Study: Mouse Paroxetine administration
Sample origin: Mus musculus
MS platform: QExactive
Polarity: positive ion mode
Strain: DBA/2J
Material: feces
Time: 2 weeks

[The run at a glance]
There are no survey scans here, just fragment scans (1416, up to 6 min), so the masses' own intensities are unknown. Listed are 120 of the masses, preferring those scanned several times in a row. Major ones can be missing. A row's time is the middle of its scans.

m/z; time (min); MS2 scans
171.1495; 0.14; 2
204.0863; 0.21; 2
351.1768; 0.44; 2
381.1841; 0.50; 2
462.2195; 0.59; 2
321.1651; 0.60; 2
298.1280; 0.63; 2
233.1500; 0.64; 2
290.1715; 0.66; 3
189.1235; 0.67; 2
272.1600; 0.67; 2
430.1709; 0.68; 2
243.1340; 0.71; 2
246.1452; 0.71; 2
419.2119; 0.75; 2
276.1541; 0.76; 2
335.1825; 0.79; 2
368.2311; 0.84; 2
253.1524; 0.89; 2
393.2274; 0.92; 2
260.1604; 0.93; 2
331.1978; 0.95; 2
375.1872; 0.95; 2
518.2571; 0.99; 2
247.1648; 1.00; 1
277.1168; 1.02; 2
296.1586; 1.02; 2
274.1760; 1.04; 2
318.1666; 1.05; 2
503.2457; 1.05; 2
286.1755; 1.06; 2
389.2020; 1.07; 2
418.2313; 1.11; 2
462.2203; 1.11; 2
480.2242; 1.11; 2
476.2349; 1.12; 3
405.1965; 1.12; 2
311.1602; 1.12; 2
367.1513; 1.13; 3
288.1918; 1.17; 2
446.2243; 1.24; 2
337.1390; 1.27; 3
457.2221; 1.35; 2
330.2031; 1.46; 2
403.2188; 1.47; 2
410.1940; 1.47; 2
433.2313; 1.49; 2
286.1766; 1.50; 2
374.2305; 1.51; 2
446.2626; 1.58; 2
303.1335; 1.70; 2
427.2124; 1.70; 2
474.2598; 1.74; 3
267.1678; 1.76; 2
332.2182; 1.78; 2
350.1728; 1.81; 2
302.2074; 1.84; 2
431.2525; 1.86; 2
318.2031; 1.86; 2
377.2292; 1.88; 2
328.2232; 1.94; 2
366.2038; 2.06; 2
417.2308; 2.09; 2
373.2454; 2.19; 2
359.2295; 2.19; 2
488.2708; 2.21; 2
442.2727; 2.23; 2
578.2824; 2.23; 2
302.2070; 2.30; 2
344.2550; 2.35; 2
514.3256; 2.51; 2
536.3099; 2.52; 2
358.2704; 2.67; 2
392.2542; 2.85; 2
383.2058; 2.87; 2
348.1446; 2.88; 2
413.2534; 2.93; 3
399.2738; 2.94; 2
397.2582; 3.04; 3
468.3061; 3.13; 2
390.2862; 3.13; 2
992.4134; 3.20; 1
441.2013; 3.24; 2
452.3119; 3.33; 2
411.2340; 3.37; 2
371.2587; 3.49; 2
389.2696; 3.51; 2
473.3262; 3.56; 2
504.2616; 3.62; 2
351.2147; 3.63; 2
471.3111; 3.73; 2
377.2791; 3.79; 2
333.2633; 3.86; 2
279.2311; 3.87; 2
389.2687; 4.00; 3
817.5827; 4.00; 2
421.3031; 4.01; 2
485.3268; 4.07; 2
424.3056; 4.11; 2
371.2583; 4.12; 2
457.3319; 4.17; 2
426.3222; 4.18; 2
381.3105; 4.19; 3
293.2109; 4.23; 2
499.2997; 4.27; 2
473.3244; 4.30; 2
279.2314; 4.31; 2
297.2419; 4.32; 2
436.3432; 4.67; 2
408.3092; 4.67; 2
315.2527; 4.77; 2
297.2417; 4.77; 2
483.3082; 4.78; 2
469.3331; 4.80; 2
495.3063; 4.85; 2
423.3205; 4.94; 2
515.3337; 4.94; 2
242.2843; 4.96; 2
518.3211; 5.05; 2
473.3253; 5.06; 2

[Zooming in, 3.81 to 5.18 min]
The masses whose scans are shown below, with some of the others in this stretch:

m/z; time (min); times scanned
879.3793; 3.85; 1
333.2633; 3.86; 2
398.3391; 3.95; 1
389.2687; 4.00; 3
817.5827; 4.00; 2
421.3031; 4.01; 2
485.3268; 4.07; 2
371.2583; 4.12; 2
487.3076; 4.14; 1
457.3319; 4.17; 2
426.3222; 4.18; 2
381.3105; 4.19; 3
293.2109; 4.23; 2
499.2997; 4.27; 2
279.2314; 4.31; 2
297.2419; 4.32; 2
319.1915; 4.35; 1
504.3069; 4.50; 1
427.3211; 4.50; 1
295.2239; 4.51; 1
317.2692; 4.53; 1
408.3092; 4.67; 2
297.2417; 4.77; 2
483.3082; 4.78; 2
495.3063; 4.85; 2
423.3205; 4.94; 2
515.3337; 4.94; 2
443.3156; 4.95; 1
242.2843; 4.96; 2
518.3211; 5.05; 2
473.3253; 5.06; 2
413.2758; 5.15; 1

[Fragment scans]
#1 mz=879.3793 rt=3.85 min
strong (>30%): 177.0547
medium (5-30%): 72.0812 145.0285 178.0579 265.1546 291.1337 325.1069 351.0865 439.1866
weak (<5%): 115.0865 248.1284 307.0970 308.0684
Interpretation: Ion formula probably C48H55N4O12+.
Fragment ions:
  72.0812: C4H10N+
  115.0865: C5H11N2O+
  145.0285: C9H5O2+
  177.0547: C10H9O3+
  248.1284: C14H18NO3+
  265.1546: C14H21N2O3+
  291.1337: C15H19N2O4+
  439.1866: C24H27N2O6+

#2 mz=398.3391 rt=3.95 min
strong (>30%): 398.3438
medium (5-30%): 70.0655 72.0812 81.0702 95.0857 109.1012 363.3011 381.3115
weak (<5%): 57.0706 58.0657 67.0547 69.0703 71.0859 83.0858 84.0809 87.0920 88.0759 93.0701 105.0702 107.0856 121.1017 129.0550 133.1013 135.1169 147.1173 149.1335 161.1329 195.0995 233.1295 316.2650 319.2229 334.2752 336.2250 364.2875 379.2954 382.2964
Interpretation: Losses from the precursor: NH3 to 381.3115, H2O + NH3 to 363.3011. Candidate ion formulas, none certain: C22H44N3O3+, score 0.82. If right, neutral C22H43N3O3, [M+H]+. If C22H44N3O3+: fragment formulas: 381.3115 C22H41N2O3+, 363.3011 C22H39N2O2+, 334.2752 C21H36NO2+, 316.2650 C21H34NO+, 161.1329 C12H17+, 149.1335 C11H17+, 147.1173 C11H15+, 135.1169 C10H15+, 133.1013 C10H13+, 129.0550 C6H9O3+, 121.1017 C9H13+, 109.1012 C8H13+, 107.0856 C8H11+, 105.0702 C8H9+, 95.0857 C7H11+, 93.0701 C7H9+, 88.0759 C4H10NO+, 87.0920 C4H11N2+, 84.0809 C5H10N+, 83.0858 C6H11+, 81.0702 C6H9+, 72.0812 C4H10N+, 71.0859 C5H11+, 70.0655 C4H8N+, 69.0703 C5H9+, 67.0547 C5H7+, 58.0657 C3H8N+, 57.0706 C4H9+.

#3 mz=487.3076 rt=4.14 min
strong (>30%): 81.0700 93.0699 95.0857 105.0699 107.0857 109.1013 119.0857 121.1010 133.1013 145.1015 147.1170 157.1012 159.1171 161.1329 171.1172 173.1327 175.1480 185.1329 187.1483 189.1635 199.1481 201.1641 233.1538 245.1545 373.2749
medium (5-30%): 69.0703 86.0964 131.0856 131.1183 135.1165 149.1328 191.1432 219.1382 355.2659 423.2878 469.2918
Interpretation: Losses from the precursor: C5H8O4 to 355.2659. Fragments with one fitting formula: 173.1327 C13H17+, 171.1172 C13H15+, 161.1329 C12H17+, 159.1171 C12H15+, 157.1012 C12H13+, 149.1328 C11H17+, 147.1170 C11H15+, 145.1015 C11H13+, 135.1165 C10H15+, 133.1013 C10H13+, 131.0856 C10H11+, 121.1010 C9H13+, 119.0857 C9H11+, 109.1013 C8H13+, 107.0857 C8H11+, 105.0699 C8H9+, 95.0857 C7H11+, 93.0699 C7H9+, 86.0964 C5H12N+, 81.0700 C6H9+, 69.0703 C5H9+.

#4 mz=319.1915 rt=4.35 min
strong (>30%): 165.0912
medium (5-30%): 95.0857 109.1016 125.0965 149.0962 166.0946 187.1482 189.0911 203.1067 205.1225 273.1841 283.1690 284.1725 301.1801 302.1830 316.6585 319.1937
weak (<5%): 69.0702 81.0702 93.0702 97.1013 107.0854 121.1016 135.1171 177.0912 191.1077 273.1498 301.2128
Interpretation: C19H27O4+; most likely C19H26O4 as [M+H]+. No structure assigned.
Possible structures for C19H26O4 [M+H]+ (probability):
  Cc1c(C)c2c(c(C)c1O)C=CC(C)(CCCC(C)C(=O)O)O2 (in silico) 12%
  not listed 88%
Fragment ions:
  93.0702: C7H9+
  95.0857: C7H11+
  107.0854: C8H11+
  109.1016: C8H13+
  125.0965: C8H13O+
  149.0962: C10H13O+
  165.0912: C10H13O2+
  187.1482: C14H19+
  189.0911: C12H13O2+
  203.1067: C13H15O2+
  205.1225: C13H17O2+
  273.1841: C18H25O2+ (loss of CH2O2)
  283.1690: C19H23O2+ (loss of 2 H2O)
  301.1801: C19H25O3+ (loss of H2O)
  319.1937: C19H27O4+ precursor

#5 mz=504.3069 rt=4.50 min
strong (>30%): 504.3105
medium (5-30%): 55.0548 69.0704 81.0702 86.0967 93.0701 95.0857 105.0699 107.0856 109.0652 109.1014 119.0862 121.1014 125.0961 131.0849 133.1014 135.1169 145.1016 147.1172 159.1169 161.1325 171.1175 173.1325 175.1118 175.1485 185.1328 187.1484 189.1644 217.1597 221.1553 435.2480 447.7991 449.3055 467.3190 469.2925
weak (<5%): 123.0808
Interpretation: Fragments with one fitting formula: 173.1325 C13H17+, 171.1175 C13H15+, 161.1325 C12H17+, 159.1169 C12H15+, 147.1172 C11H15+, 145.1016 C11H13+, 135.1169 C10H15+, 133.1014 C10H13+, 131.0849 C10H11+, 121.1014 C9H13+, 119.0862 C9H11+, 109.1014 C8H13+, 109.0652 C7H9O+, 107.0856 C8H11+, 105.0699 C8H9+, 95.0857 C7H11+, 93.0701 C7H9+, 86.0967 C5H12N+, 81.0702 C6H9+, 69.0704 C5H9+, 55.0548 C4H7+. Candidate ion formulas, none certain: C25H47NO7P+, score 0.37.

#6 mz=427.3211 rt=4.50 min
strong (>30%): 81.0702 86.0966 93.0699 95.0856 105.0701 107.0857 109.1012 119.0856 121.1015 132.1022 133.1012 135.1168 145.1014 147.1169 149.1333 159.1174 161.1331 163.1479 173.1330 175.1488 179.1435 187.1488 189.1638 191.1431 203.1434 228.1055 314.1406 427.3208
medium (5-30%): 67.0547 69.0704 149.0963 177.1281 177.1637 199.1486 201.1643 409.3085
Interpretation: Fragments with one fitting formula: 173.1330 C13H17+, 163.1479 C12H19+, 161.1331 C12H17+, 159.1174 C12H15+, 149.1333 C11H17+, 147.1169 C11H15+, 145.1014 C11H13+, 135.1168 C10H15+, 133.1012 C10H13+, 121.1015 C9H13+, 119.0856 C9H11+, 109.1012 C8H13+, 107.0857 C8H11+, 105.0701 C8H9+, 95.0856 C7H11+, 93.0699 C7H9+, 86.0966 C5H12N+, 81.0702 C6H9+, 69.0704 C5H9+, 67.0547 C5H7+.

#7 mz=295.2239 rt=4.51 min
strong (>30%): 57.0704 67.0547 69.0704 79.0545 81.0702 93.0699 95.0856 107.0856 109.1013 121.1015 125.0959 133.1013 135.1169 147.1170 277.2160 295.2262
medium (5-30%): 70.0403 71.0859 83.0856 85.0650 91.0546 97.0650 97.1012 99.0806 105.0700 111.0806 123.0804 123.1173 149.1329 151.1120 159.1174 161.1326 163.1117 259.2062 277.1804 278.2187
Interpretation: Fragments with one fitting formula: 97.1012 C7H13+, 95.0856 C7H11+, 93.0699 C7H9+, 91.0546 C7H7+, 83.0856 C6H11+, 81.0702 C6H9+, 79.0545 C6H7+, 71.0859 C5H11+, 69.0704 C5H9+, 67.0547 C5H7+, 57.0704 C4H9+.

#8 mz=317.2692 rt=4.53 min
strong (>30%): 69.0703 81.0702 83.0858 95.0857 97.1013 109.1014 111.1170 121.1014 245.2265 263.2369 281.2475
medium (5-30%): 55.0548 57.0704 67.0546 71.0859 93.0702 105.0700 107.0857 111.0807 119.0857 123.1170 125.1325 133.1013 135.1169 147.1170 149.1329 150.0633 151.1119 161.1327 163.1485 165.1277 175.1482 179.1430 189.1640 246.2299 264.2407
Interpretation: [M+H]+ of C18H36O4; probably 9,10-Dihydroxystearic acid, CCCCCCCCC(O)C(O)CCCCCCCC(=O)O or a near isomer. Class: Fatty Acyls.
Fragment ions:
  55.0548: C4H7+
  57.0704: C4H9+
  67.0546: C5H7+
  69.0703: C5H9+
  71.0859: C5H11+
  81.0702: C6H9+
  83.0858: C6H11+
  93.0702: C7H9+
  95.0857: C7H11+
  97.1013: C7H13+
  105.0700: C8H9+
  107.0857: C8H11+
  109.1014: C8H13+
  111.0807: C7H11O+
  111.1170: C8H15+
  119.0857: C9H11+
  121.1014: C9H13+
  123.1170: C9H15+
  125.1325: C9H17+
  133.1013: C10H13+
  135.1169: C10H15+
  147.1170: C11H15+
  149.1329: C11H17+
  151.1119: C10H15O+
  161.1327: C12H17+
  163.1485: C12H19+
  165.1277: C11H17O+
  245.2265: C18H29+
  263.2369: C18H31O+ (loss of 3 H2O)
  281.2475: C18H33O2+ (loss of 2 H2O)

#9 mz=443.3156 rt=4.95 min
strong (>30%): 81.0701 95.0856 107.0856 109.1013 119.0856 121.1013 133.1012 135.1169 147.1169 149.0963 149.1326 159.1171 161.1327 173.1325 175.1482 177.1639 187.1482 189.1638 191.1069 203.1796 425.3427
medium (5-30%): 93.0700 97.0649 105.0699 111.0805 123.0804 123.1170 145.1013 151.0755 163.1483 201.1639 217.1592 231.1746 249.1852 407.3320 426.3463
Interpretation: C28H43O4+; most likely C28H42O4 as [M+H]+. No structure assigned.
Possible structures for C28H42O4 [M+H]+ (probability):
  Triptocalline A, CC1=C2CCC3C(C)(CCC4(C)C5CC(C)C(=O)C(O)C5(C)CCC34C)C2CC(O)C1=O 11%
  Ilekudinnol B, C=C1C(O)C(O)CC2(C)C1CCC1C3CCC4(C(=O)O)CCC(C)C(C)C4C3=CCC12C 6%
  not listed 83%
Fragment ions:
  81.0701: C6H9+
  93.0700: C7H9+
  95.0856: C7H11+
  97.0649: C6H9O+
  105.0699: C8H9+
  107.0856: C8H11+
  109.1013: C8H13+
  111.0805: C7H11O+
  119.0856: C9H11+
  121.1013: C9H13+
  123.0804: C8H11O+
  123.1170: C9H15+
  133.1012: C10H13+
  135.1169: C10H15+
  145.1013: C11H13+
  147.1169: C11H15+
  149.0963: C10H13O+
  149.1326: C11H17+
  151.0755: C9H11O2+
  159.1171: C12H15+
  161.1327: C12H17+
  163.1483: C12H19+
  173.1325: C13H17+
  175.1482: C13H19+
  177.1639: C13H21+
  187.1482: C14H19+
  189.1638: C14H21+
  191.1069: C12H15O2+
  201.1639: C15H21+
  203.1796: C15H23+
  217.1592: C15H21O+
  231.1746: C16H23O+
  249.1852: C16H25O2+

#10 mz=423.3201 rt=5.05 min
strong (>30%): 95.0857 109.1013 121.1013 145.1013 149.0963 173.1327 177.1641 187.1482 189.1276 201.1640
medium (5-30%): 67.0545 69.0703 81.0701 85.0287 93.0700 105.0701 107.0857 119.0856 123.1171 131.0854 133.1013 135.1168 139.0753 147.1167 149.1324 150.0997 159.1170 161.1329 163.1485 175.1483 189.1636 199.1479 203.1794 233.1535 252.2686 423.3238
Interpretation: Ion formula probably C24H43N2O4+. This spectrum alone may not be enough to confirm it.
Fragment ions:
  67.0545: C5H7+
  69.0703: C5H9+
  81.0701: C6H9+
  85.0287: C4H5O2+
  93.0700: C7H9+
  95.0857: C7H11+
  105.0701: C8H9+
  107.0857: C8H11+
  109.1013: C8H13+
  119.0856: C9H11+
  121.1013: C9H13+
  123.1171: C9H15+
  131.0854: C10H11+
  133.1013: C10H13+
  135.1168: C10H15+
  139.0753: C8H11O2+
  145.1013: C11H13+
  147.1167: C11H15+
  149.0963: C10H13O+
  149.1324: C11H17+
  159.1170: C12H15+
  161.1329: C12H17+
  163.1485: C12H19+
  173.1327: C13H17+
  175.1483: C13H19+
  177.1641: C13H21+
  187.1482: C14H19+
  189.1276: C13H17O+
  189.1636: C14H21+
  199.1479: C15H19+
  201.1640: C15H21+
  203.1794: C15H23+
  233.1535: C15H21O2+
  252.2686: C17H34N+
  423.3238: C24H43N2O4+ precursor

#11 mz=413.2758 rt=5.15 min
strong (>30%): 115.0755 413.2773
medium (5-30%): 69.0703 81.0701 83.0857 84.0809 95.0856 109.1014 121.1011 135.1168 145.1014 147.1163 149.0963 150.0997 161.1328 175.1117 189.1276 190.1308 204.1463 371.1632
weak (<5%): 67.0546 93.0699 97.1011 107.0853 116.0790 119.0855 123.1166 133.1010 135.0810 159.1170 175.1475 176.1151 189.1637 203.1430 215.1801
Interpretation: C23H38N2NaO3+; most likely C23H38N2O3 as [M+Na]+. No structure assigned. Another ion of the same compound would help confirm this.
Fragment ions:
  69.0703: C5H9+
  81.0701: C6H9+
  83.0857: C6H11+
  84.0809: C5H10N+
  95.0856: C7H11+
  97.1011: C7H13+
  107.0853: C8H11+
  109.1014: C8H13+
  115.0755: C6H11O2+
  119.0855: C9H11+
  121.1011: C9H13+
  133.1010: C10H13+
  135.1168: C10H15+
  145.1014: C11H13+
  147.1163: C11H15+
  149.0963: C10H13O+
  159.1170: C12H15+
  161.1328: C12H17+
  175.1117: C12H15O+
  175.1475: C13H19+
  189.1276: C13H17O+
  203.1430: C14H19O+
  413.2773: C23H38N2NaO3+ precursor

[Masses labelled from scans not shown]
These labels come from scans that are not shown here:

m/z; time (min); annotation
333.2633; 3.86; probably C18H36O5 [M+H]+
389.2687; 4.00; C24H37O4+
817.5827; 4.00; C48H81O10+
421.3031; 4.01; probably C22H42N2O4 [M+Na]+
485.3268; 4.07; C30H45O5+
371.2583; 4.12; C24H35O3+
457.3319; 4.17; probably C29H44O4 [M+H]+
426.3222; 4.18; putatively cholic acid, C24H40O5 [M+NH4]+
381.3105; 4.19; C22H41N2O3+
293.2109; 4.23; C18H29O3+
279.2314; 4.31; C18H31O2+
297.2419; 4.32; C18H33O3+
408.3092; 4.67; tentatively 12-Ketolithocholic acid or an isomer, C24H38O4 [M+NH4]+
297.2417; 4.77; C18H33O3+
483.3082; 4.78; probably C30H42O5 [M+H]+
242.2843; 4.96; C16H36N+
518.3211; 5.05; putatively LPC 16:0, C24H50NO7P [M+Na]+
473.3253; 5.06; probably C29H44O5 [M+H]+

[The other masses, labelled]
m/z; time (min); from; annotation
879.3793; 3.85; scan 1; tentatively C48H55N4O12+
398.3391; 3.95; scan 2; unknown
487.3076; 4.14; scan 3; unknown
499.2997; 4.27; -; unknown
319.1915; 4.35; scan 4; probably C19H26O4 [M+H]+
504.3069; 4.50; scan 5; unknown
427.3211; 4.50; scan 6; unknown
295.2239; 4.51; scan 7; unknown
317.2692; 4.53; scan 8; likely 9,10-Dihydroxystearic acid or an isomer, C18H36O4 [M+H]+
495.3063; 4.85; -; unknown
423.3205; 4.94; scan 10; tentatively C24H43N2O4+
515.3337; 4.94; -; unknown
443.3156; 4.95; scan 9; probably C28H42O4 [M+H]+
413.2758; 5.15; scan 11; probably C23H38N2O3 [M+Na]+